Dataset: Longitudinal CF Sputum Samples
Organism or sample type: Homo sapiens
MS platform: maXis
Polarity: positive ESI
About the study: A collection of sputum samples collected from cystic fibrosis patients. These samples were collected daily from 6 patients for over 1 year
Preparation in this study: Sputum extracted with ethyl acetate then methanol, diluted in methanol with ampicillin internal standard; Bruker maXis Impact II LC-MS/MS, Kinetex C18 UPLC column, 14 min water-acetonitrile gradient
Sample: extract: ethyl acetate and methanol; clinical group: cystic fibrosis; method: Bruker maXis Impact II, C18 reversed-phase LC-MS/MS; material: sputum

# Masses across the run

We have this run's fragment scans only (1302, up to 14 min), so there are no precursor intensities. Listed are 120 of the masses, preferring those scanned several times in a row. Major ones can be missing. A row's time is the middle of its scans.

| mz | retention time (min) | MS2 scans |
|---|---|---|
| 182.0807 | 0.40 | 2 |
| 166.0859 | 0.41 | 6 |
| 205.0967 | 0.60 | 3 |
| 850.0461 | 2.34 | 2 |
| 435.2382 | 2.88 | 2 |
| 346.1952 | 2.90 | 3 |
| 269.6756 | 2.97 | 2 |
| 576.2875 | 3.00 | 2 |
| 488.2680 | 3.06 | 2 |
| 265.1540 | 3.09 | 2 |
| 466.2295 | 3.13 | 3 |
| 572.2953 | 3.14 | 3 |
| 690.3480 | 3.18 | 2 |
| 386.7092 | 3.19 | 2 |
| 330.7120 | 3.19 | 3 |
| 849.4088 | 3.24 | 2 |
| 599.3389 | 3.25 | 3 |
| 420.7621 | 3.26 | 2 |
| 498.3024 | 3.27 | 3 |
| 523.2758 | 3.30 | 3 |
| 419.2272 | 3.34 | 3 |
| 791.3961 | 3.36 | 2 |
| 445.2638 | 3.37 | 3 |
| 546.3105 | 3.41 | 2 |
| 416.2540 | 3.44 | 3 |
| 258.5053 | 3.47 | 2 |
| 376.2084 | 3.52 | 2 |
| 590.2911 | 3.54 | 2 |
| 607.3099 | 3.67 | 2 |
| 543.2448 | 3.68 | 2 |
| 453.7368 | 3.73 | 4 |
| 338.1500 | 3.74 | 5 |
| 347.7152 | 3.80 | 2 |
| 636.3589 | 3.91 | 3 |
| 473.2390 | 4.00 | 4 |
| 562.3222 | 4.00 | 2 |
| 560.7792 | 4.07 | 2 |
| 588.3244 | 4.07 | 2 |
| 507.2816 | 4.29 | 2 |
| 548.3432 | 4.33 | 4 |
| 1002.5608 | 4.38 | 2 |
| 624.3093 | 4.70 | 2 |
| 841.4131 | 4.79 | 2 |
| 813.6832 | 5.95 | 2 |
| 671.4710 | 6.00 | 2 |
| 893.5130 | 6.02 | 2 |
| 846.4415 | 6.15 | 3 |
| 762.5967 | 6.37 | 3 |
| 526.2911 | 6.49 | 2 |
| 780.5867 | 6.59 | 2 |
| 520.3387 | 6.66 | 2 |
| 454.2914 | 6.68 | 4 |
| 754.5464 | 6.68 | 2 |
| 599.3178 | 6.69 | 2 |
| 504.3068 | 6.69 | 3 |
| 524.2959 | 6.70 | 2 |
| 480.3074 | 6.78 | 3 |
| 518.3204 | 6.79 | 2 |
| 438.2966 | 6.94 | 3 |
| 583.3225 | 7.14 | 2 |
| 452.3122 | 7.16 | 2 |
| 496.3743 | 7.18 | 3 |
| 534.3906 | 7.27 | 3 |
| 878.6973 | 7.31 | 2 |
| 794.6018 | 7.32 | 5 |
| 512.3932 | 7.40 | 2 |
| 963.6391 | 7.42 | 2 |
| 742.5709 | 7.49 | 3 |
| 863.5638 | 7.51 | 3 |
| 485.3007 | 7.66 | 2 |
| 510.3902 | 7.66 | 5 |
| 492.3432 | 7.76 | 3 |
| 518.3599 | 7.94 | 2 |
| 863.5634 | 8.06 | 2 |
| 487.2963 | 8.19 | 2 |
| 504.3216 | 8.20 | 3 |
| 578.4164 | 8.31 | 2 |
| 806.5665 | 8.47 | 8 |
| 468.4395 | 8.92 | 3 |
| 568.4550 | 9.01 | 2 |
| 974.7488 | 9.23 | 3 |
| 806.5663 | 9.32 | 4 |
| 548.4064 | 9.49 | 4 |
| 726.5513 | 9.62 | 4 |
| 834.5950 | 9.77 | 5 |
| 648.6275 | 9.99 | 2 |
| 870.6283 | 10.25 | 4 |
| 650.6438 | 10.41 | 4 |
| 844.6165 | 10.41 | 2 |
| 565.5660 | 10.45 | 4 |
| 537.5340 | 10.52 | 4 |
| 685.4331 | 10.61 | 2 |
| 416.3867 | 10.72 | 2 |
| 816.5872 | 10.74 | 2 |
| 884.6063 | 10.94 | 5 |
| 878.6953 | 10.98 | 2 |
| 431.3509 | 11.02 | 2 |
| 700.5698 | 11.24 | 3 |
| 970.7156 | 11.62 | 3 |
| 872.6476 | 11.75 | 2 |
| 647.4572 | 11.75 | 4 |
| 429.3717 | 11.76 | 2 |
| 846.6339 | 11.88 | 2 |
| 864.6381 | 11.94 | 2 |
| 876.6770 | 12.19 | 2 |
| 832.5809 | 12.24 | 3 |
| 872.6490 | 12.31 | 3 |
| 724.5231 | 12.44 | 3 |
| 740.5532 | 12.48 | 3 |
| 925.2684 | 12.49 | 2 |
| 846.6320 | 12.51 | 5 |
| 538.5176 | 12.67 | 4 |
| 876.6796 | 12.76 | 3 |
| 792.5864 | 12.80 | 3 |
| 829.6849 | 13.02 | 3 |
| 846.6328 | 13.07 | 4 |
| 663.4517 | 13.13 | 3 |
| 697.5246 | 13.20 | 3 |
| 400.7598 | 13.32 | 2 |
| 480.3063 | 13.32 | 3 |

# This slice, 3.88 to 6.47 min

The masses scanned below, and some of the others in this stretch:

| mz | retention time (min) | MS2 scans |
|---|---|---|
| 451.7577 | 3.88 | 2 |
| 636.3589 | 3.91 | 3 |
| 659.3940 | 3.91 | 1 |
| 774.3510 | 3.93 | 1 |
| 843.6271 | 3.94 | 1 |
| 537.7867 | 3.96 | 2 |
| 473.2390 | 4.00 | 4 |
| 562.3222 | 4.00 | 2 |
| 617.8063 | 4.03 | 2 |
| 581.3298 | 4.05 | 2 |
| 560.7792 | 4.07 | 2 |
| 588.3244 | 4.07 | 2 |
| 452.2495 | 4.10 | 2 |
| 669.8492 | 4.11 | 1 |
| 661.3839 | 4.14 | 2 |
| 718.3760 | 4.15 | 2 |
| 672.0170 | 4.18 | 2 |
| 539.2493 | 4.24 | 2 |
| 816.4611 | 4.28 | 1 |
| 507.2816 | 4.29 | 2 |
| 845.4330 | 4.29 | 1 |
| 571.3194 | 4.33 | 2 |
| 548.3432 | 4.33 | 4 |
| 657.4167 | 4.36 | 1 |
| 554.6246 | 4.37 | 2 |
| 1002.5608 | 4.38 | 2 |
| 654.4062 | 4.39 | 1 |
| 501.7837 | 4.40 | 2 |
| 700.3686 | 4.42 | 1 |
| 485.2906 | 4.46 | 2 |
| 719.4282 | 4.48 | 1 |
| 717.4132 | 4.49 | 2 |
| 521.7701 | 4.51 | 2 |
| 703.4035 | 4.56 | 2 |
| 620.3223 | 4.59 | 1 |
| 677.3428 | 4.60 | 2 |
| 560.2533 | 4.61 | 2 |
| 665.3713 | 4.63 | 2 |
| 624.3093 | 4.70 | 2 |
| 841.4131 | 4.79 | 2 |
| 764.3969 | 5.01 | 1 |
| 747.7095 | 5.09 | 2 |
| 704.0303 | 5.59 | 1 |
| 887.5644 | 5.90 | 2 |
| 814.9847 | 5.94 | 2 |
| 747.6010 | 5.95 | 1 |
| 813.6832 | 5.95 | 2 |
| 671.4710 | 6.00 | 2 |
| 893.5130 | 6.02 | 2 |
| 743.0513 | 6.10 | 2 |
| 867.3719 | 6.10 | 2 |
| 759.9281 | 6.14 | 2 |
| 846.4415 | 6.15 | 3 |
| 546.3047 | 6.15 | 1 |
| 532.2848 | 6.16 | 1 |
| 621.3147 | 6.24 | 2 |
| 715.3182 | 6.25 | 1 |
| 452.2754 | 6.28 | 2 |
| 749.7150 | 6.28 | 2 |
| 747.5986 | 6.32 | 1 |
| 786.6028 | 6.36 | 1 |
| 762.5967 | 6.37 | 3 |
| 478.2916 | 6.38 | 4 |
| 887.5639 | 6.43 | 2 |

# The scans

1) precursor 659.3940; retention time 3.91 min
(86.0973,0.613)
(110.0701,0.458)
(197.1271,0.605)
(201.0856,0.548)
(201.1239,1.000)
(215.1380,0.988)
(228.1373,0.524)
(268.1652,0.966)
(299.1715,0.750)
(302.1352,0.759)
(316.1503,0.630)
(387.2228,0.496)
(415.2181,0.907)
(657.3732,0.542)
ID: No formula scored well. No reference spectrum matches.

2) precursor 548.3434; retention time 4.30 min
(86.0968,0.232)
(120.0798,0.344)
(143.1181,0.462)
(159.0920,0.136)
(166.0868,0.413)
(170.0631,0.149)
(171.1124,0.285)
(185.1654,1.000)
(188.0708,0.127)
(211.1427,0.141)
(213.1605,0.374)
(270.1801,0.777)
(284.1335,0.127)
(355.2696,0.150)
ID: Likely formula C28H45N5O6 ([M+H]+, ion C28H46N5O6+). (p = 0.94) Class: Polypeptides.

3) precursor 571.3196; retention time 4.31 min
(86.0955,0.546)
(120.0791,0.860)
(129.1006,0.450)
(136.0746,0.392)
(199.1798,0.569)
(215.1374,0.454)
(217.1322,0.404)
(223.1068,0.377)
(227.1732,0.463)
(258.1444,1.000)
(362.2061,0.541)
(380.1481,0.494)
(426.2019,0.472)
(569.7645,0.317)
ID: No formula scored well. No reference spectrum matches.

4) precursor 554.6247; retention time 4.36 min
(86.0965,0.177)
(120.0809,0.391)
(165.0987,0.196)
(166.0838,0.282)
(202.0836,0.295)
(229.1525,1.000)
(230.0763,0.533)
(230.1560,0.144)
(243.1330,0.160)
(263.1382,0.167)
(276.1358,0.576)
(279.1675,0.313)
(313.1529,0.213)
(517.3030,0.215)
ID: Low-mass fragments fit 120.0809 C8H10N+, 86.0965 C5H12N+. No formula scored well. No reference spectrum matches.

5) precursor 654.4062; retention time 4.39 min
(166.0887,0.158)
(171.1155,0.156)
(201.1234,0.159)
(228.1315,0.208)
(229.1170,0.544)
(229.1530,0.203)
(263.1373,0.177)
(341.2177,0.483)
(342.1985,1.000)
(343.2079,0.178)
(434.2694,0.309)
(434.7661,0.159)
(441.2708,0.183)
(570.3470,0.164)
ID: No formula scored well. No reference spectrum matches.

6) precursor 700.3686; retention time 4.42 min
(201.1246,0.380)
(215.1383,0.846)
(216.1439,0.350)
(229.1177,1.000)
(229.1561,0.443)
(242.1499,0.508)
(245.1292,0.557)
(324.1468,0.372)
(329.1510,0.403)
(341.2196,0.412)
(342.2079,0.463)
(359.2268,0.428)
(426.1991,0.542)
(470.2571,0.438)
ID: No formula scored well. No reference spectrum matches.

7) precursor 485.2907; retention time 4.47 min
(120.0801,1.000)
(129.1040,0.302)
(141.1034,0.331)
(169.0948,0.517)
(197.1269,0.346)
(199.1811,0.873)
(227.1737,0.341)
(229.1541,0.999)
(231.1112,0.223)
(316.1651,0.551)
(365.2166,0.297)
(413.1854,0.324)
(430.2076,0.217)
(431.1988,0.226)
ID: Low-mass fragments fit 120.0801 C8H10N+. No formula scored well. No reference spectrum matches.

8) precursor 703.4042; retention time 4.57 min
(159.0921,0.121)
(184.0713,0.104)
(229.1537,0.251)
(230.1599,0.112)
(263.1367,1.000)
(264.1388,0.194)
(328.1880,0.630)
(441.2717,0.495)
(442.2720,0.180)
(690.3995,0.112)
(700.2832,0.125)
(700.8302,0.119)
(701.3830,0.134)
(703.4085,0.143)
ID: Ion formula probably C35H55N6O9+. A better scan would help confirm this. (p = 0.76).
Ranked candidates for C35H54N6O9 [M+H]+: CCC(C)C(NC(=O)C(N)CC(=O)O)C(=O)NC(C(=O)NC(C(=O)NC(Cc1ccccc1)C(=O)N1CCCC1C(=O)O)C(C)C)C(C)CC (in silico), p=0.07; CCC(C)C(NC(=O)C(CC(=O)O)NC(=O)C(NC(=O)C(N)C(C)C)C(C)CC)C(=O)NC(Cc1ccccc1)C(=O)N1CCCC1C(=O)O (in silico), p=0.05; not listed, p=0.88

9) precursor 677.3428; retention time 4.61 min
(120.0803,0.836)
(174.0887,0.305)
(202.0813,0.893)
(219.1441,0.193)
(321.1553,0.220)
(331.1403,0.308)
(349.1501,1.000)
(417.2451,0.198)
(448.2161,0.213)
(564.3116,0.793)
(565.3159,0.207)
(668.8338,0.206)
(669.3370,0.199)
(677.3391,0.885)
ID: Low-mass fragments fit 120.0803 C8H10N+. No formula scored well. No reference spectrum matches.

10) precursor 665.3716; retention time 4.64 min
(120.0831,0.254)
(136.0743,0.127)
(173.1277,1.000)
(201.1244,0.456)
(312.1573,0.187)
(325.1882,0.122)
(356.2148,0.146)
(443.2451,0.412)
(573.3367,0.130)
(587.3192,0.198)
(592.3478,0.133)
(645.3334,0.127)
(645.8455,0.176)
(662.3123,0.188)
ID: No formula scored well. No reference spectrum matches.

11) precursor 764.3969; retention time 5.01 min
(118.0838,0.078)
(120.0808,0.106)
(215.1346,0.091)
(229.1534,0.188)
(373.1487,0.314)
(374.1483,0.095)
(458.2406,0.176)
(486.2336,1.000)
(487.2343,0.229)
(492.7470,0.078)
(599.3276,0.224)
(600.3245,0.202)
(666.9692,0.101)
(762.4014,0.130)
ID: Ion formula probably C39H54N7O9+. (p = 0.55)

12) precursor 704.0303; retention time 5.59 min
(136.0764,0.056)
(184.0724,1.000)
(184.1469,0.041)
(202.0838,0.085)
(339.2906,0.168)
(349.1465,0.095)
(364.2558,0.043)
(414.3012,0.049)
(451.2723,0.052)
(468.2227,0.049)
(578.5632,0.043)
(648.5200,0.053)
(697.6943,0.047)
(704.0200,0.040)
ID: Ranked ion formulas (unconfirmed): C19H22F3NO22P+, score 1.00. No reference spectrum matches.

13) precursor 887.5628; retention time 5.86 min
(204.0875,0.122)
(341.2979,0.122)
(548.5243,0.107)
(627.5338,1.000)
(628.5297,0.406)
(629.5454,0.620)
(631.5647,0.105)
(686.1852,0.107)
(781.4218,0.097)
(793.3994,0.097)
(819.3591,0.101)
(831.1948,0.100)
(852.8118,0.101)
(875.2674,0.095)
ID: Probably PI 38:4, C47H83O13P, as [M+H]+.

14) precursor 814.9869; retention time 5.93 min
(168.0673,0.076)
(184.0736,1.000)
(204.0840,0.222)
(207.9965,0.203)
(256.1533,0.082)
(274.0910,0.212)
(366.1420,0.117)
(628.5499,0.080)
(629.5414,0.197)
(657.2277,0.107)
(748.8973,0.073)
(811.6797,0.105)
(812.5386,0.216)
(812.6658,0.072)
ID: No formula scored well. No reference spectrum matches.

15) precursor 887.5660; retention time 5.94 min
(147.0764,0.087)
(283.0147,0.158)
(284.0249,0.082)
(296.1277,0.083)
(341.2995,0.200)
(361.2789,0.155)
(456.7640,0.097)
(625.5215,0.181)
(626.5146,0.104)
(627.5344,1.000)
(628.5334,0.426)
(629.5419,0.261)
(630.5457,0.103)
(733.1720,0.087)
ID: Tentatively the lipid PI 38:4 (C47H83O13P, [M+H]+). A better scan would help confirm this. (p = 0.69)

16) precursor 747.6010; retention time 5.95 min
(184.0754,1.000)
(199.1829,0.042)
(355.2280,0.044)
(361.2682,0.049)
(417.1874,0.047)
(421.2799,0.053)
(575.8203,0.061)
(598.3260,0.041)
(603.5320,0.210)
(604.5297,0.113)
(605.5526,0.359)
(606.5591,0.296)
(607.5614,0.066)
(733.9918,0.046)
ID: Ranked ion formulas (unconfirmed): C41H84N2O7P+, score 0.12. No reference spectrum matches.

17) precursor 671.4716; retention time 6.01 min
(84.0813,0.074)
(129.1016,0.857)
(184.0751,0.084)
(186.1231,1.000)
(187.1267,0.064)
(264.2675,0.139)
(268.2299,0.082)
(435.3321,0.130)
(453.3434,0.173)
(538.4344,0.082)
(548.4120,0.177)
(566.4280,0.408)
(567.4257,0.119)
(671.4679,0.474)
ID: Likely formula C33H62N6O8 ([M+H]+, ion C33H63N6O8+). (p = 0.80)

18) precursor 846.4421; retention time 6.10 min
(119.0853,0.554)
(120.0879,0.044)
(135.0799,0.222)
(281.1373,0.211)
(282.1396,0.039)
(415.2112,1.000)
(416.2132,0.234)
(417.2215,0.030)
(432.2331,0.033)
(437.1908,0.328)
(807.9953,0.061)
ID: Ion formula probably C48H64NO12+. This ion alone may not settle the call. (p = 0.67)

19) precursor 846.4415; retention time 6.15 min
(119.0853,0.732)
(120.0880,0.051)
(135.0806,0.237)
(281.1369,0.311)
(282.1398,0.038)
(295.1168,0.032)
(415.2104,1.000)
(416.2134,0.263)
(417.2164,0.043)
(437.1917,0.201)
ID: Ion formula probably C48H64NO12+. This ion alone may not settle the call. (p = 0.73)

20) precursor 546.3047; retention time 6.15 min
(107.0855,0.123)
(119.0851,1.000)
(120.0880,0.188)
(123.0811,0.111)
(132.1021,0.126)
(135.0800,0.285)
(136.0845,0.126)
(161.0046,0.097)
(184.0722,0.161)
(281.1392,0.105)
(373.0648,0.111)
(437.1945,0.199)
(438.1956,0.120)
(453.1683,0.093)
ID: Ion formula probably C30H44NO8+. (p = 0.53)

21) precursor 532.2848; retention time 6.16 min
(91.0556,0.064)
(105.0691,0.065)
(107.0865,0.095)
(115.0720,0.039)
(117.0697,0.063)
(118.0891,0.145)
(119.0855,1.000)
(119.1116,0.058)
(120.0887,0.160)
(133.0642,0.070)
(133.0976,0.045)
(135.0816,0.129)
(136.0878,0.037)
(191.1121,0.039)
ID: Low-mass fragments fit 119.0855 C9H11+, 117.0697 C9H9+, 105.0691 C8H9+. No formula scored well. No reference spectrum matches.

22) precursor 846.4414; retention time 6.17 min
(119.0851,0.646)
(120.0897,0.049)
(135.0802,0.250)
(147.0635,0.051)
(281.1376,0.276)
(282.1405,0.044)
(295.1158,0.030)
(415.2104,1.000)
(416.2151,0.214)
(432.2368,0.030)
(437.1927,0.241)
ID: Ion formula probably C48H64NO12+. This ion alone may not settle the call. (p = 0.70)

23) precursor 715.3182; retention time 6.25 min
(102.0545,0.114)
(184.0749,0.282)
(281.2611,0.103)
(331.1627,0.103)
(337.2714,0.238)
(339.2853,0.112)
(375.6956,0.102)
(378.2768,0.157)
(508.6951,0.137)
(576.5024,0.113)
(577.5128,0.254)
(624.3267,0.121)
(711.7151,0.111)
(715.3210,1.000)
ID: Low-mass fragments fit 102.0545 C4H8NO2+. No formula scored well. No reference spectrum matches.

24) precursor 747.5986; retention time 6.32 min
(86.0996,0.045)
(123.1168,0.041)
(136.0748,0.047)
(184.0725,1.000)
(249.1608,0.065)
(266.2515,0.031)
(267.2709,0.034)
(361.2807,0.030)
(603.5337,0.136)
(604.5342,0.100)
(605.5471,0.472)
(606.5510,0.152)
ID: Ion formula probably C41H84N2O7P+. A better scan would help confirm this. (p = 0.80)

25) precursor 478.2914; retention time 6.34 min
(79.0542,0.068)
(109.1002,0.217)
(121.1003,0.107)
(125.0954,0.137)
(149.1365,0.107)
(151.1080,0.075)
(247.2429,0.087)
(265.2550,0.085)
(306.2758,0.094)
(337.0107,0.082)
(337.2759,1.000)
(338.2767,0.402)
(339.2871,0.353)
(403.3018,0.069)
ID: The ion is C23H45NO7P+.

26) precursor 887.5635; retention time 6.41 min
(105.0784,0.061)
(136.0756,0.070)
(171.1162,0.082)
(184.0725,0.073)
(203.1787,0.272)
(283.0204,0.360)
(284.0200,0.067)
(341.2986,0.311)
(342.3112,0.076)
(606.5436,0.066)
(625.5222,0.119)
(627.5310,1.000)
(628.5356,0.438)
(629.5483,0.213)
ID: Likely formula C47H83O13P ([M+H]+, ion C47H84O13P+). (p = 0.78) Class: Glycerophospholipids. A better scan would help confirm this.

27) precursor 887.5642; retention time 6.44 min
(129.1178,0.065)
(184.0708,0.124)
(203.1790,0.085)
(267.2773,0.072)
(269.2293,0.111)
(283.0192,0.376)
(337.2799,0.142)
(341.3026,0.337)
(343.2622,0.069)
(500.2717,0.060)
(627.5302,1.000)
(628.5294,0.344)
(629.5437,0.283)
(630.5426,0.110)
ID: Probably PI 38:4, C47H83O13P, as [M+H]+. A better scan would help confirm this. (p = 0.73)

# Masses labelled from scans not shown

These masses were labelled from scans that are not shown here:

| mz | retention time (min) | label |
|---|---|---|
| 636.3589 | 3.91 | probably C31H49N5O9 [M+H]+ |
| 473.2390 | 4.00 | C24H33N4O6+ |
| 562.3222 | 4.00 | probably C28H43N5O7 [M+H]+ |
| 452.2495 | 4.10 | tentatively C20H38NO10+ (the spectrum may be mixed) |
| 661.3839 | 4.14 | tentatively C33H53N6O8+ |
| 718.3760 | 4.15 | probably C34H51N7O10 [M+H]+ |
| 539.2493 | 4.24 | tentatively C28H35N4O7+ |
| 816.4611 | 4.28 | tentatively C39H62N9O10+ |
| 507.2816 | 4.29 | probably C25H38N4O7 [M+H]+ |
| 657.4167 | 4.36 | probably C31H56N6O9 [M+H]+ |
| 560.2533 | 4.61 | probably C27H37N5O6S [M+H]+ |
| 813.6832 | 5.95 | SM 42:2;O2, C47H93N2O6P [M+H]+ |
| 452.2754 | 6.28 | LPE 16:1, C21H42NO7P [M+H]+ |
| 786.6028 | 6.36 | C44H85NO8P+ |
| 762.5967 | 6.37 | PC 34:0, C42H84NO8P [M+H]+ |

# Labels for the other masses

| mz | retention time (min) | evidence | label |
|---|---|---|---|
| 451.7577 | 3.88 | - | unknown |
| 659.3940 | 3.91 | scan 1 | unknown |
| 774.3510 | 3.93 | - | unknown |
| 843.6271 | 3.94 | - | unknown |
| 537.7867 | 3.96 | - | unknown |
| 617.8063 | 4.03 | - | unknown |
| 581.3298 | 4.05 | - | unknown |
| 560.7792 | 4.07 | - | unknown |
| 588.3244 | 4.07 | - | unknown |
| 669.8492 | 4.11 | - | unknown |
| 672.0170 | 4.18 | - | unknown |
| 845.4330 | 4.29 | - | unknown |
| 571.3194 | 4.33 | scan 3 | unknown |
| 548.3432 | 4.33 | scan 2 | probably C28H45N5O6 [M+H]+ |
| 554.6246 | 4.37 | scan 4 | unknown |
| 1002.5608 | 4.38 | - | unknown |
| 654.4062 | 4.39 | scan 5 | unknown |
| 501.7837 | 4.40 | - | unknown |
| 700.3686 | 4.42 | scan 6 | unknown |
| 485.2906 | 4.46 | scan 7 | unknown |
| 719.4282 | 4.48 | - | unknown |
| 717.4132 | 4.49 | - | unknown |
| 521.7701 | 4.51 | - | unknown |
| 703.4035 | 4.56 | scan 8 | tentatively C35H55N6O9+ |
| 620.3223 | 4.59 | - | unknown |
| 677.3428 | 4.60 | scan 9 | unknown |
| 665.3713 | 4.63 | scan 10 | unknown |
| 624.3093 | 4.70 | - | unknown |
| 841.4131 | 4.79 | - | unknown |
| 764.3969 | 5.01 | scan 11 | tentatively C39H54N7O9+ |
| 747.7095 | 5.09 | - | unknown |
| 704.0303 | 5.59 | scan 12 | unknown |
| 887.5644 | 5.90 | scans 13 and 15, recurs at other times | likely PI 38:4, C47H83O13P [M+H]+ (perhaps background, or a peak's tail) |
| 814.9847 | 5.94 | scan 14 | unknown |
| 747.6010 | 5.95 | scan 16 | unknown |
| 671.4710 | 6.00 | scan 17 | probably C33H62N6O8 [M+H]+ |
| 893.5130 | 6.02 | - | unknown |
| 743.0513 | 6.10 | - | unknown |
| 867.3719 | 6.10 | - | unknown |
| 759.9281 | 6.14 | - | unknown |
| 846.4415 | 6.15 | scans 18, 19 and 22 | tentatively C48H64NO12+ |
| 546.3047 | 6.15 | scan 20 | tentatively C30H44NO8+ |
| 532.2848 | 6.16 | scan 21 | unknown |
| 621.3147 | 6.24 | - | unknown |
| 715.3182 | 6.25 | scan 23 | unknown |
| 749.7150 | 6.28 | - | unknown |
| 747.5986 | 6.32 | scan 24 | tentatively C41H84N2O7P+ |
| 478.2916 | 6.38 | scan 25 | probably C23H45NO7P+ |
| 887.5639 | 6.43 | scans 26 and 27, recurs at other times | likely PI 38:4, C47H83O13P [M+H]+ (perhaps background, or a peak's tail) |